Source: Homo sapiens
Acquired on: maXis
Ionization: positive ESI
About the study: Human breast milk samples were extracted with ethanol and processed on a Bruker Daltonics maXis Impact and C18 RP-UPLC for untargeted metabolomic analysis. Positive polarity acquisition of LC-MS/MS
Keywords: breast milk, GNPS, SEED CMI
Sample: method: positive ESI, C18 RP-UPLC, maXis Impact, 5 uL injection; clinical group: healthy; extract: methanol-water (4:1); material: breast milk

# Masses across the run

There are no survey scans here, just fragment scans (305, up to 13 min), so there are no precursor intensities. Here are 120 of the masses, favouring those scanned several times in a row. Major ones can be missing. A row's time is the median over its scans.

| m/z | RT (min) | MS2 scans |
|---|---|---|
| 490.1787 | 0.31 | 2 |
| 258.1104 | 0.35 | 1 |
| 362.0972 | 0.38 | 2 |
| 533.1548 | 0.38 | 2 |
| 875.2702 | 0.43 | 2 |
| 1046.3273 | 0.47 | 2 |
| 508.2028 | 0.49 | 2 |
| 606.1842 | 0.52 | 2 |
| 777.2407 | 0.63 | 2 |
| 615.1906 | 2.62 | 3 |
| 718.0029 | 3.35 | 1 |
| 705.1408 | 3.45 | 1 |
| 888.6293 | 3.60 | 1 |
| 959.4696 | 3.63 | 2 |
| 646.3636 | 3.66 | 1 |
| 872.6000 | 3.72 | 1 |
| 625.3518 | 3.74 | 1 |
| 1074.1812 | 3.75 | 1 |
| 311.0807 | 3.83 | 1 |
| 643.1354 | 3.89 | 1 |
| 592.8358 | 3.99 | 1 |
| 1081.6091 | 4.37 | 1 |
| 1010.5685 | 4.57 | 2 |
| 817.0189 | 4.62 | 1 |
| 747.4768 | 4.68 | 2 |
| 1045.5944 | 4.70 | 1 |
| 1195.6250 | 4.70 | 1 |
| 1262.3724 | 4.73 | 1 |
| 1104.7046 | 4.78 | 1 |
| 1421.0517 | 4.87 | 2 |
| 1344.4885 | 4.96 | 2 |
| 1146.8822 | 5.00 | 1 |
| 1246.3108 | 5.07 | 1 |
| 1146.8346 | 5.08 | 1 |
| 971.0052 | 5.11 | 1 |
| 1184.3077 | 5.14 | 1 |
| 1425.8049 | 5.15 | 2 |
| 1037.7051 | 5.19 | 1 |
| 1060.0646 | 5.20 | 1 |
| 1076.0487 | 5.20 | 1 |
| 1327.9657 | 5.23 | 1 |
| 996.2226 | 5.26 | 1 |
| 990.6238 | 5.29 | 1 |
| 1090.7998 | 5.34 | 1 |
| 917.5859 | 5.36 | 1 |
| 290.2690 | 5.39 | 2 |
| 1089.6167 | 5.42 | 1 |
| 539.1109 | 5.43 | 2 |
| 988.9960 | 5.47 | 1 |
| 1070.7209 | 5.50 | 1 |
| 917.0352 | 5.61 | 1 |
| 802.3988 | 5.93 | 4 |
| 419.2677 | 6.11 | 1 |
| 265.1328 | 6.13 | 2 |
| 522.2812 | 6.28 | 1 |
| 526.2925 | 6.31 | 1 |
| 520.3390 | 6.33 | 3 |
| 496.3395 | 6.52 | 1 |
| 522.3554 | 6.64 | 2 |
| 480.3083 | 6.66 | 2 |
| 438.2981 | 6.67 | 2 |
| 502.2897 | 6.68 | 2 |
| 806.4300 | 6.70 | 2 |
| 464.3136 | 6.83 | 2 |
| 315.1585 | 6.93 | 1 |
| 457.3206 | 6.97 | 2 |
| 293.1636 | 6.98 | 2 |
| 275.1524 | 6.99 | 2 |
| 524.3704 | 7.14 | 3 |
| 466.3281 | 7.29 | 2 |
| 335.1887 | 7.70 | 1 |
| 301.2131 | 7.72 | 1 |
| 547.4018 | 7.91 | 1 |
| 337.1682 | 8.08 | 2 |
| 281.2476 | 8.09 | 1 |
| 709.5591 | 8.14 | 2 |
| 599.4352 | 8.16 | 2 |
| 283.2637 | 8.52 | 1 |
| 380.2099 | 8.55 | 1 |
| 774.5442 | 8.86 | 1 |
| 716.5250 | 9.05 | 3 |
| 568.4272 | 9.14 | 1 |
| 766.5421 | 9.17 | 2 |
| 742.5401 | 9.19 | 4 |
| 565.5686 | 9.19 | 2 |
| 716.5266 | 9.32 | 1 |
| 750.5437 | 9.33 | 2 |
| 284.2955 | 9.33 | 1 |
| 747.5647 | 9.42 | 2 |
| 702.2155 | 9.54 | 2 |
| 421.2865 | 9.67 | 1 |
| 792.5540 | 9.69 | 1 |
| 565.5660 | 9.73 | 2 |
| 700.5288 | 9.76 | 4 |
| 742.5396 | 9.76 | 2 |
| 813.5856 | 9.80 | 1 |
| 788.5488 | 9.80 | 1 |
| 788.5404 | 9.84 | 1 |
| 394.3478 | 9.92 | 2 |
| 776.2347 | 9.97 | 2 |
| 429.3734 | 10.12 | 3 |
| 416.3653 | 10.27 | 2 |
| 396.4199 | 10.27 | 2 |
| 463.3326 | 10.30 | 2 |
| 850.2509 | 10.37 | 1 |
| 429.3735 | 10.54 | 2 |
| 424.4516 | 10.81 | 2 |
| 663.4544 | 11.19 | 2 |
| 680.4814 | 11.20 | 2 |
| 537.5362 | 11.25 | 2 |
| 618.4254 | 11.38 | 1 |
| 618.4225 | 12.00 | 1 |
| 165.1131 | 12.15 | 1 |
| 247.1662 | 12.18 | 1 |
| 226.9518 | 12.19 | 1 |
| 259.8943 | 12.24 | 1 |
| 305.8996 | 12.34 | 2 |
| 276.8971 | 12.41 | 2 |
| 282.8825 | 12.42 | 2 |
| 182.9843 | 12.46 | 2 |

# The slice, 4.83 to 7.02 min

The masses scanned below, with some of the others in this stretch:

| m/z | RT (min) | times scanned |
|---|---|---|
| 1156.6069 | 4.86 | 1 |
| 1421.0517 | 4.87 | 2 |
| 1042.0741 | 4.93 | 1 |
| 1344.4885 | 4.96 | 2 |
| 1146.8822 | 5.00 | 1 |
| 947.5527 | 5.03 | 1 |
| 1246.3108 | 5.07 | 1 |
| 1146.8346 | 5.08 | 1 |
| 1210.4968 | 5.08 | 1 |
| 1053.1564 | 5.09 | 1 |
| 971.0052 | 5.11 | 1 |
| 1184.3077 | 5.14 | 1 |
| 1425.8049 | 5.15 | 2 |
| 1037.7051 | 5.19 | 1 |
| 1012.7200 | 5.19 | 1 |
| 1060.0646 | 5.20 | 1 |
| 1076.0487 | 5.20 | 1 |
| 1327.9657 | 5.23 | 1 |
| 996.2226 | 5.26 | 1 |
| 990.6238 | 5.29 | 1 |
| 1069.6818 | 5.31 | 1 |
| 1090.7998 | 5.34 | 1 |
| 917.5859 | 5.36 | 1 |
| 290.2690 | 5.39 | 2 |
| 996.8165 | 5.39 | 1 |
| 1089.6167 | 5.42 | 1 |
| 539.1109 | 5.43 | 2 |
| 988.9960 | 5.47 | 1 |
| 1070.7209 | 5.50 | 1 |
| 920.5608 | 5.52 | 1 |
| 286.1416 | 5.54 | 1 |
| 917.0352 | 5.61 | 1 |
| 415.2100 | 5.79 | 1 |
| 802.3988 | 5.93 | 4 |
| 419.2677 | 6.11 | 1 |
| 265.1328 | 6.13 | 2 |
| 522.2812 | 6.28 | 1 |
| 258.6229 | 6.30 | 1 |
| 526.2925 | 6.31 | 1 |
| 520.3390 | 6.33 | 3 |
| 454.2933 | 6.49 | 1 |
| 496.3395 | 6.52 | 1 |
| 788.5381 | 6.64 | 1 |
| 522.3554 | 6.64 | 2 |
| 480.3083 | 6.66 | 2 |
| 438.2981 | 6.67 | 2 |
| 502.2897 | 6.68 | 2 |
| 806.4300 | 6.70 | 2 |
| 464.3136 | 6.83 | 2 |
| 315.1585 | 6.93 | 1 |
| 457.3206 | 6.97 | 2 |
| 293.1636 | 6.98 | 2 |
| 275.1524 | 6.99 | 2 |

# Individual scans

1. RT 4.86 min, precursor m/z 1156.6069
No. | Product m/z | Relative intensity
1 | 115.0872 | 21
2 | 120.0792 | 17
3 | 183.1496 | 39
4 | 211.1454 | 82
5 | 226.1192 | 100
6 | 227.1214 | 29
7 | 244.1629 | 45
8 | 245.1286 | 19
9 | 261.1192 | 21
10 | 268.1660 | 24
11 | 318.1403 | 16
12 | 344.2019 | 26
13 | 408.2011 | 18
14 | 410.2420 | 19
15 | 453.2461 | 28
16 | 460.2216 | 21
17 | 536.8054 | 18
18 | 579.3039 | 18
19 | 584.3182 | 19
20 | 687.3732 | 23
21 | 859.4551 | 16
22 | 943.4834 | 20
By mass alone: 115.0872 C5H11N2O+.

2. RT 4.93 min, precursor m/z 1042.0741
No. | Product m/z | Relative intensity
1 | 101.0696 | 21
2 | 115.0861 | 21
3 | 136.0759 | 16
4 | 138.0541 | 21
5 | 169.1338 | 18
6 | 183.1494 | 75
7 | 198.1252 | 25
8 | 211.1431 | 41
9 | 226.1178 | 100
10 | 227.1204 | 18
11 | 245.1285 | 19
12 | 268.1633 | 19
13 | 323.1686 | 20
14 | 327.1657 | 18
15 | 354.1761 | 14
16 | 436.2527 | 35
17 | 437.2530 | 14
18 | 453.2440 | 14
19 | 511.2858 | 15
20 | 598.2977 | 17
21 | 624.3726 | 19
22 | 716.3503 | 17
By mass alone: 169.1338 C9H17N2O+, 136.0759 C8H10NO+, 115.0861 C5H11N2O+.

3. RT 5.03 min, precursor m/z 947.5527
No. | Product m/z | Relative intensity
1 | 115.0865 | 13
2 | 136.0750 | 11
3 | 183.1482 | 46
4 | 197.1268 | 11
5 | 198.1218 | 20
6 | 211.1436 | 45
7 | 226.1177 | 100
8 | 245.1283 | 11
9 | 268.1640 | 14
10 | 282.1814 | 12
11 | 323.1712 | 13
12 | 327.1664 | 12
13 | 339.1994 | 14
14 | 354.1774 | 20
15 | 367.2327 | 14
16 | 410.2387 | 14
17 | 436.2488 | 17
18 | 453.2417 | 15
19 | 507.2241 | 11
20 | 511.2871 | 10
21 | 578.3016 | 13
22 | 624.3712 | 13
By mass alone: 115.0865 C5H11N2O+.

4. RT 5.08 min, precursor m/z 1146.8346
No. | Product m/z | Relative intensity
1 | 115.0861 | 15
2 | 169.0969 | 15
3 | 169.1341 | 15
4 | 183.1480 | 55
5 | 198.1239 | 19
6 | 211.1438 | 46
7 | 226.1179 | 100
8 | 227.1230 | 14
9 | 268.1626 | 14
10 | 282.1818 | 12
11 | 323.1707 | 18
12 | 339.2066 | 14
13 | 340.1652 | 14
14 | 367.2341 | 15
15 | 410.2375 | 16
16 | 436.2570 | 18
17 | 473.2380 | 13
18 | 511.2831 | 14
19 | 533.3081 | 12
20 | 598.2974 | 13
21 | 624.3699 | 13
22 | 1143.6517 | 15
By mass alone: 169.1341 C9H17N2O+, 115.0861 C5H11N2O+.

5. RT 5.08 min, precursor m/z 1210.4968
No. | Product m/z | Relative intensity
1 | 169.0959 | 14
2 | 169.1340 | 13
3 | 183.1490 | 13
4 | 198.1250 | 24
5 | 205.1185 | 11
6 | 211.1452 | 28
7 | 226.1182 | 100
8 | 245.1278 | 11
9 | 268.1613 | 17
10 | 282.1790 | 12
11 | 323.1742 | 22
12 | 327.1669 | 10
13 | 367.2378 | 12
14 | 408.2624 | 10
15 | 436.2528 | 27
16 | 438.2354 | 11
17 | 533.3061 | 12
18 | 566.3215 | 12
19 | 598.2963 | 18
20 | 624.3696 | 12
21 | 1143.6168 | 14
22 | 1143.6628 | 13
By mass alone: 169.1340 C9H17N2O+.

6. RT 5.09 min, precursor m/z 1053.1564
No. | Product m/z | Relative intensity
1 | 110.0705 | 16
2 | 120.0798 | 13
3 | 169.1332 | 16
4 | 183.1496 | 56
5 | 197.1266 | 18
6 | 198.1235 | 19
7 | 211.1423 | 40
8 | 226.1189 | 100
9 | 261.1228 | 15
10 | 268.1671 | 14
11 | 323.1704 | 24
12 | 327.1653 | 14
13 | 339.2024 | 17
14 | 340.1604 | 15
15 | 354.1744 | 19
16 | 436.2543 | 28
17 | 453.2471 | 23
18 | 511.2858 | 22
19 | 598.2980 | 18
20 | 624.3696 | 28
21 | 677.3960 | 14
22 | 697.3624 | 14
By mass alone: 110.0705 C5H8N3+.

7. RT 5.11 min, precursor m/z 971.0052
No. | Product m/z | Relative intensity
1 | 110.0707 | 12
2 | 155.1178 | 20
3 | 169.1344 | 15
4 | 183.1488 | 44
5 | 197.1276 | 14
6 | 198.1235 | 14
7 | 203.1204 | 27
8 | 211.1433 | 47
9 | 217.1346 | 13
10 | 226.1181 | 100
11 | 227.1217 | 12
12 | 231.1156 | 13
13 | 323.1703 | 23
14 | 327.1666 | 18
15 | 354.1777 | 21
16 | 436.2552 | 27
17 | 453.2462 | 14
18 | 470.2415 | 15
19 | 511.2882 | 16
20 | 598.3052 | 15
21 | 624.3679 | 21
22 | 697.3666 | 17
By mass alone: 169.1344 C9H17N2O+, 110.0707 C5H8N3+.

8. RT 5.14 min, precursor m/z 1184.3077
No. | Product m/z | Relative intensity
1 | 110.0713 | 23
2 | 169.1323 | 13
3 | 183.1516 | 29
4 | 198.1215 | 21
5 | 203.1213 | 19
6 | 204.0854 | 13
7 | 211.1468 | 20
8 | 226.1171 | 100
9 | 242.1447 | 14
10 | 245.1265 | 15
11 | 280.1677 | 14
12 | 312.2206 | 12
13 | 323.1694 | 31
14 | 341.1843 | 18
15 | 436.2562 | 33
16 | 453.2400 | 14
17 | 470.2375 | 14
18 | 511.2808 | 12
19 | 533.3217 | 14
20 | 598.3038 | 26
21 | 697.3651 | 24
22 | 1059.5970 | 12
By mass alone: 110.0713 C5H8N3+.

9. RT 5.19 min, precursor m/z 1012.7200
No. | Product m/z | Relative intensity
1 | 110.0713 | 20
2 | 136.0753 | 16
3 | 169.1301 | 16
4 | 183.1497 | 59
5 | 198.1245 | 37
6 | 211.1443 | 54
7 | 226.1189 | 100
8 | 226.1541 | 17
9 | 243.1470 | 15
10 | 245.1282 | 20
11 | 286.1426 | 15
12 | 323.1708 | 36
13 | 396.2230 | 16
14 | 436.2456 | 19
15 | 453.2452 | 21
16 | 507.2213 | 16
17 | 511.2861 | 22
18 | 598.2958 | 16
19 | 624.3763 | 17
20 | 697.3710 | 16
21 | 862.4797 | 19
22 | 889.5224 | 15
By mass alone: 110.0713 C5H8N3+.

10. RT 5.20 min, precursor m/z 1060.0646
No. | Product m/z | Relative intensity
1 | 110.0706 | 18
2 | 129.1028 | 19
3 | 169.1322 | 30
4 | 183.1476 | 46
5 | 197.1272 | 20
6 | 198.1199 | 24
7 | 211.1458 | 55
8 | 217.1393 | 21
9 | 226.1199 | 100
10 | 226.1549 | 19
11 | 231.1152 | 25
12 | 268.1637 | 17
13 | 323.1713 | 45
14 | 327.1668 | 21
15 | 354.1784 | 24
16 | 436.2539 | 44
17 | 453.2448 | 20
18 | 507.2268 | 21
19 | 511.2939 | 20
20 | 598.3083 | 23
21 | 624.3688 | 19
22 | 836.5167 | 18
By mass alone: 129.1028 C6H13N2O+, 110.0706 C5H8N3+.

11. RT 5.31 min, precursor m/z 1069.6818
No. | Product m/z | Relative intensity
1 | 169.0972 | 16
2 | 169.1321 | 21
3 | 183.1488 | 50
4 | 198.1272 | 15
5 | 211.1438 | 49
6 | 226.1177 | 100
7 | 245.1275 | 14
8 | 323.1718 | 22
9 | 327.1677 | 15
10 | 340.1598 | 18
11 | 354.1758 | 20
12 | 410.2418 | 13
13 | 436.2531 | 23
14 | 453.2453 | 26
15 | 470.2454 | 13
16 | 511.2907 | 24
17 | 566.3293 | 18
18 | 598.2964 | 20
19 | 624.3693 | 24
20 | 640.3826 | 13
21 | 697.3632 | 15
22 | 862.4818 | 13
By mass alone: 169.0972 C8H13N2O2+.

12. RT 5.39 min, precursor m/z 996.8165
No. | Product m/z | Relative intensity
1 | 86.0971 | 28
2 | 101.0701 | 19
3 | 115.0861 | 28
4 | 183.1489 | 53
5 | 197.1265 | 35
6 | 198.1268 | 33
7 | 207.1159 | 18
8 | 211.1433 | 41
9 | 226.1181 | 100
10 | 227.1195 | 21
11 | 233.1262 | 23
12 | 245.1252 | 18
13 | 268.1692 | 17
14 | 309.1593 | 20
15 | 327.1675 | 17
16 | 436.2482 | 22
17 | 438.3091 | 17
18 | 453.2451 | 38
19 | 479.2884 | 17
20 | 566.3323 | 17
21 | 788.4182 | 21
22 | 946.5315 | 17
By mass alone: 115.0861 C5H11N2O+, 101.0701 C4H9N2O+, 86.0971 C5H12N+.

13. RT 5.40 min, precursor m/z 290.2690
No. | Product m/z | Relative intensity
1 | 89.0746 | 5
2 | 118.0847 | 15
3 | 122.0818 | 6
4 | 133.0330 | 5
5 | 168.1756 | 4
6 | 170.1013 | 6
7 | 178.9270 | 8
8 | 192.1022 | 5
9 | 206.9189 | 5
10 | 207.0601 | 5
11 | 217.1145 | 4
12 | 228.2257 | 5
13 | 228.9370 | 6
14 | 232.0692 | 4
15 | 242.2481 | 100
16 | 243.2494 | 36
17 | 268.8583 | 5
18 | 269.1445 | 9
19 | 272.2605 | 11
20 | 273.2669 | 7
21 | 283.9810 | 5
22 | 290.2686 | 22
Best ion formula, uncertain: C16H36NO3+. Confidence 0.80.
Peak formulas, by exact mass: m/z 122.0818 C4H12NO3+; m/z 242.2481 C15H32NO+ loss of CH4O2; m/z 290.2686 C16H36NO3+ (precursor)

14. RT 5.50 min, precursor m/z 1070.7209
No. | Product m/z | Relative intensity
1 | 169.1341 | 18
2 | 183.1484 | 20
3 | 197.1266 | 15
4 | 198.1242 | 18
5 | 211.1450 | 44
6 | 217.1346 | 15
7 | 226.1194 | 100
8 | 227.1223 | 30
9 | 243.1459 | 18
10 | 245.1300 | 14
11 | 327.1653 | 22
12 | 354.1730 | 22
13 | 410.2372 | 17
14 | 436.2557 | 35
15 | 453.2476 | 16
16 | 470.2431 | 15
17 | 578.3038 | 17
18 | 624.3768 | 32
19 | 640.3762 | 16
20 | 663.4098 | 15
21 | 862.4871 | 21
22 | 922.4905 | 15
By mass alone: 169.1341 C9H17N2O+.

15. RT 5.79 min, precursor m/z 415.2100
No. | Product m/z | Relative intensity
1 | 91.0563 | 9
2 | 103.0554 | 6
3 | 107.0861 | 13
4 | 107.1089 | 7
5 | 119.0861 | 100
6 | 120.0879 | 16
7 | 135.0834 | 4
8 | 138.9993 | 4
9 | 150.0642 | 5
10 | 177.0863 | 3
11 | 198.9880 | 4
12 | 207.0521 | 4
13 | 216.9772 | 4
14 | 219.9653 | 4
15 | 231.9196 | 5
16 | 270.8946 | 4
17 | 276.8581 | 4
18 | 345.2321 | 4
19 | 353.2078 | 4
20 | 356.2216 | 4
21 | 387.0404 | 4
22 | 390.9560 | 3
Composition C24H31O6+; not identified further. A better scan would help confirm this. Confidence 0.97.
Peak formulas, by exact mass: m/z 107.0861 C8H11+; m/z 119.0861 C9H11+

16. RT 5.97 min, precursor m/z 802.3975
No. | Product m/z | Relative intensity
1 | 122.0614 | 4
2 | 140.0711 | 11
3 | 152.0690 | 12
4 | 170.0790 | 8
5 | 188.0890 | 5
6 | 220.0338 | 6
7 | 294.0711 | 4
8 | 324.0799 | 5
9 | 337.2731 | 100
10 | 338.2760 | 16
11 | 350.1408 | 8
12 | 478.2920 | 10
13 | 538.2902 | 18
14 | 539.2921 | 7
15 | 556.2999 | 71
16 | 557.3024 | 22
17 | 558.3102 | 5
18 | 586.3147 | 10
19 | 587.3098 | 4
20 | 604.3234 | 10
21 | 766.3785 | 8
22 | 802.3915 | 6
Losses from the precursor: C12H20O10 to 478.2920. By mass alone: 140.0711 C7H10NO2+.

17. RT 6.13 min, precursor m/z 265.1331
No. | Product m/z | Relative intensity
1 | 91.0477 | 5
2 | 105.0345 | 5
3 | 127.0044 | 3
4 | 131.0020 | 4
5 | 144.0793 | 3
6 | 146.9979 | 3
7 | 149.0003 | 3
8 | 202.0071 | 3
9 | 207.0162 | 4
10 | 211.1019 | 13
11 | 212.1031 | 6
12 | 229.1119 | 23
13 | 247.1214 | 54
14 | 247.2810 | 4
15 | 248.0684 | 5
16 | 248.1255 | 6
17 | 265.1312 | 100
Losses from the precursor: H2O to 247.1214, 2 H2O to 229.1119, 3 H2O to 211.1019.

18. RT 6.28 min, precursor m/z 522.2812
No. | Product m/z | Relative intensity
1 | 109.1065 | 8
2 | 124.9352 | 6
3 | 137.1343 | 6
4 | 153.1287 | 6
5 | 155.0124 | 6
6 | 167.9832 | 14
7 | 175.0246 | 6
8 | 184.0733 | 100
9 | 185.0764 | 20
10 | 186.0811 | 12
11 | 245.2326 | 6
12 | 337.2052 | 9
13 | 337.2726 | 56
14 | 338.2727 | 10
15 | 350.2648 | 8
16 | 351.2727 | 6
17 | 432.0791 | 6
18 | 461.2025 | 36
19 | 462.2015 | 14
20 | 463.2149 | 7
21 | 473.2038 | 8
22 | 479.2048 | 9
Best ion formula, uncertain: C24H45NO9P+. Confidence 0.76.
Peak formulas, by exact mass: m/z 175.0246 C6H7O6+; m/z 184.0733 C5H15NO4P+; m/z 337.2726 C21H37O3+; m/z 351.2727 C18H39O6+; m/z 462.2015 C21H35O9P+•

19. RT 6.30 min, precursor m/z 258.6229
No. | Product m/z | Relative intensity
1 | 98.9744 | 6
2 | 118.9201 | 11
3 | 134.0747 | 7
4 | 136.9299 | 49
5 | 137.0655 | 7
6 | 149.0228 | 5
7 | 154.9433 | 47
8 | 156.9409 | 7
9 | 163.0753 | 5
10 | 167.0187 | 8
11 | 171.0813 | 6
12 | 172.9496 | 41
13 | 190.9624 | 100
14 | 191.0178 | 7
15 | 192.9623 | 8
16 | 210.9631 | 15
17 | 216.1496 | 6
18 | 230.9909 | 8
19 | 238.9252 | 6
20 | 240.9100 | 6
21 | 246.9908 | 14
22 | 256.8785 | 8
Reads as inorganic or metal-containing ion. Confidence 0.80.

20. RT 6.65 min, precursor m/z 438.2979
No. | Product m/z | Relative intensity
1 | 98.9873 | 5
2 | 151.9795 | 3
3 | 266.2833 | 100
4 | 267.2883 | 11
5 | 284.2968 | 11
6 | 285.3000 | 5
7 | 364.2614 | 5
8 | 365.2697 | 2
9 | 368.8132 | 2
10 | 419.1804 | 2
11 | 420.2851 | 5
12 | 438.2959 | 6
Probably LPE O-16:1, C21H44NO6P, as [M+H]+. A better scan would help confirm this. Confidence 0.71.
Peak formulas, by exact mass: m/z 266.2833 C18H36N+; m/z 364.2614 C18H39NO4P+ loss of C3H6O2; m/z 420.2851 C21H43NO5P+ loss of H2O; m/z 438.2959 C21H45NO6P+ (precursor)

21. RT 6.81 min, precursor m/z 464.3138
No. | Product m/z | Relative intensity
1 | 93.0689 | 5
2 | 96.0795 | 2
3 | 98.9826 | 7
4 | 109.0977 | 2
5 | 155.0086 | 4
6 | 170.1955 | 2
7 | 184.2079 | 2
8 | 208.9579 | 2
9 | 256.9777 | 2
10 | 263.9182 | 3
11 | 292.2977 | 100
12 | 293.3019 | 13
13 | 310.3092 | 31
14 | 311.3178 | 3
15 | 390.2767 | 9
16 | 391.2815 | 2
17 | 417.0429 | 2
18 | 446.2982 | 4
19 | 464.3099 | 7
Composition C23H47NO6P+; not identified further. A better scan would help confirm this.

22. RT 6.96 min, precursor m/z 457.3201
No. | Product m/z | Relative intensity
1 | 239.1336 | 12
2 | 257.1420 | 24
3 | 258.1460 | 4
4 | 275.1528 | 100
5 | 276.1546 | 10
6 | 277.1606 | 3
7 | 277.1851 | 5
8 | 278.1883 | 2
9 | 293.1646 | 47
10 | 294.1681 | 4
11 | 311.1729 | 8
Tentative formulas, best first: C23H45N4O3S+ 0.08.

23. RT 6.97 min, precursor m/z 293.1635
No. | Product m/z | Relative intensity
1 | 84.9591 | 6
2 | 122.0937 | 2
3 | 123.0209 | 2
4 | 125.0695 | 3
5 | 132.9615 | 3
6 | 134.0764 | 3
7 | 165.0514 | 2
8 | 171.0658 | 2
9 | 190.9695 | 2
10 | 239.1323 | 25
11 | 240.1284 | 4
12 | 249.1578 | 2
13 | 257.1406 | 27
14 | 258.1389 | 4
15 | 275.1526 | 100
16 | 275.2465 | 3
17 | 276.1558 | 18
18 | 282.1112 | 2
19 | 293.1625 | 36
Losses from the precursor: H2O to 275.1526, 3 H2O to 239.1323.

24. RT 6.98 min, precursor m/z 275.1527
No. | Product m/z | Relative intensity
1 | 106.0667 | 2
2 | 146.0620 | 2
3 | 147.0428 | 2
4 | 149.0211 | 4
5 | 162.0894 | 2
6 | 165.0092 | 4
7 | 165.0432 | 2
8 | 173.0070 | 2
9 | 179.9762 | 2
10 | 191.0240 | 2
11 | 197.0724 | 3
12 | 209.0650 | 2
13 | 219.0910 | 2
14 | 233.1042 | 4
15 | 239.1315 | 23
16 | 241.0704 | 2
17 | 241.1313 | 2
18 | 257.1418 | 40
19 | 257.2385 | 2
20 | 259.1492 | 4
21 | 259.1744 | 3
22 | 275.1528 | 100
Losses from the precursor: H2O to 257.1418, 2 H2O to 239.1315.

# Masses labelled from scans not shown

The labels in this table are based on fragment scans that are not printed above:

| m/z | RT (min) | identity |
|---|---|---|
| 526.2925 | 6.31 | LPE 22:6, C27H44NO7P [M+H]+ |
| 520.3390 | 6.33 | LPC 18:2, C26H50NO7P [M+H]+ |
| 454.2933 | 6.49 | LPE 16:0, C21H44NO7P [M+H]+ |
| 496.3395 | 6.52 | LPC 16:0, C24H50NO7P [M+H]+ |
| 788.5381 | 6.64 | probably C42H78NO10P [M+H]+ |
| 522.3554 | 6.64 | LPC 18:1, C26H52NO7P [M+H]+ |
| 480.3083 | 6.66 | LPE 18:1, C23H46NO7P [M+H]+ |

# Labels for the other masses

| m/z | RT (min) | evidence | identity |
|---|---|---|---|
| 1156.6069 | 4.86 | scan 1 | not assigned |
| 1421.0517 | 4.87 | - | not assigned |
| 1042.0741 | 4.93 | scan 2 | not assigned |
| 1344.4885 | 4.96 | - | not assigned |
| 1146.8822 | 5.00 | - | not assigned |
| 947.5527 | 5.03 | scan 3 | not assigned |
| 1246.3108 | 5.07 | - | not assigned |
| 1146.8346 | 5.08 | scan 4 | not assigned |
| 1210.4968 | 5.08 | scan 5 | not assigned |
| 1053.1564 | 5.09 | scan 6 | not assigned |
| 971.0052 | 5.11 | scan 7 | not assigned |
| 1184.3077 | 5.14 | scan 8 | not assigned |
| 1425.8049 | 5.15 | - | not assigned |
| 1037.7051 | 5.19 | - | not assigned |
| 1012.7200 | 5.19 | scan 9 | not assigned |
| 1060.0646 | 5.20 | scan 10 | not assigned |
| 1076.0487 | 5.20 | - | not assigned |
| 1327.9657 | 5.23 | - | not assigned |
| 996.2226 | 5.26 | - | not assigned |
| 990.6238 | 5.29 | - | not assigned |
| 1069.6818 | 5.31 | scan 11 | not assigned |
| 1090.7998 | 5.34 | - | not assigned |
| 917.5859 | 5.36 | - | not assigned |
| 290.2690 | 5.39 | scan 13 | tentatively C16H36NO3+ |
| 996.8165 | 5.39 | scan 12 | not assigned |
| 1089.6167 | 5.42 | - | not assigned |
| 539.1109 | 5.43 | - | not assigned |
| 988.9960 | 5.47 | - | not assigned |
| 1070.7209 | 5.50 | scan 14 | not assigned |
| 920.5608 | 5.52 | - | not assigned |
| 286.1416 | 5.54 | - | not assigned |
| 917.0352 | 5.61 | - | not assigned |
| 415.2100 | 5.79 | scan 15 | probably C24H31O6+ |
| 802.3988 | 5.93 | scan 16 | not assigned |
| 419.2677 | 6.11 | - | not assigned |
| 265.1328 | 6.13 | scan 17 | not assigned |
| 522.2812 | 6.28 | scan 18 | tentatively C24H45NO9P+ |
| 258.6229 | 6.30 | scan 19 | probably an inorganic or metal-containing ion |
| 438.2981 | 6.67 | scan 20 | likely LPE O-16:1, C21H44NO6P [M+H]+ |
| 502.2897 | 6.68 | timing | probably [M+Na]+ of the molecule that gives 480.3083 (LPE 18:1) |
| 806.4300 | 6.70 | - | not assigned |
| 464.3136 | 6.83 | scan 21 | probably C23H47NO6P+ |
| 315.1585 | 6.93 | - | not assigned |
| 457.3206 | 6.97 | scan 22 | not assigned |
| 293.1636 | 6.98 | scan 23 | not assigned |
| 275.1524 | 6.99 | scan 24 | not assigned |

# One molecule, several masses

- At 6.66 min, 2 masses probably come from one molecule, LPE 18:1 (C23H46NO7P): 480.3083 [M+H]+ and 502.2897 [M+Na]+.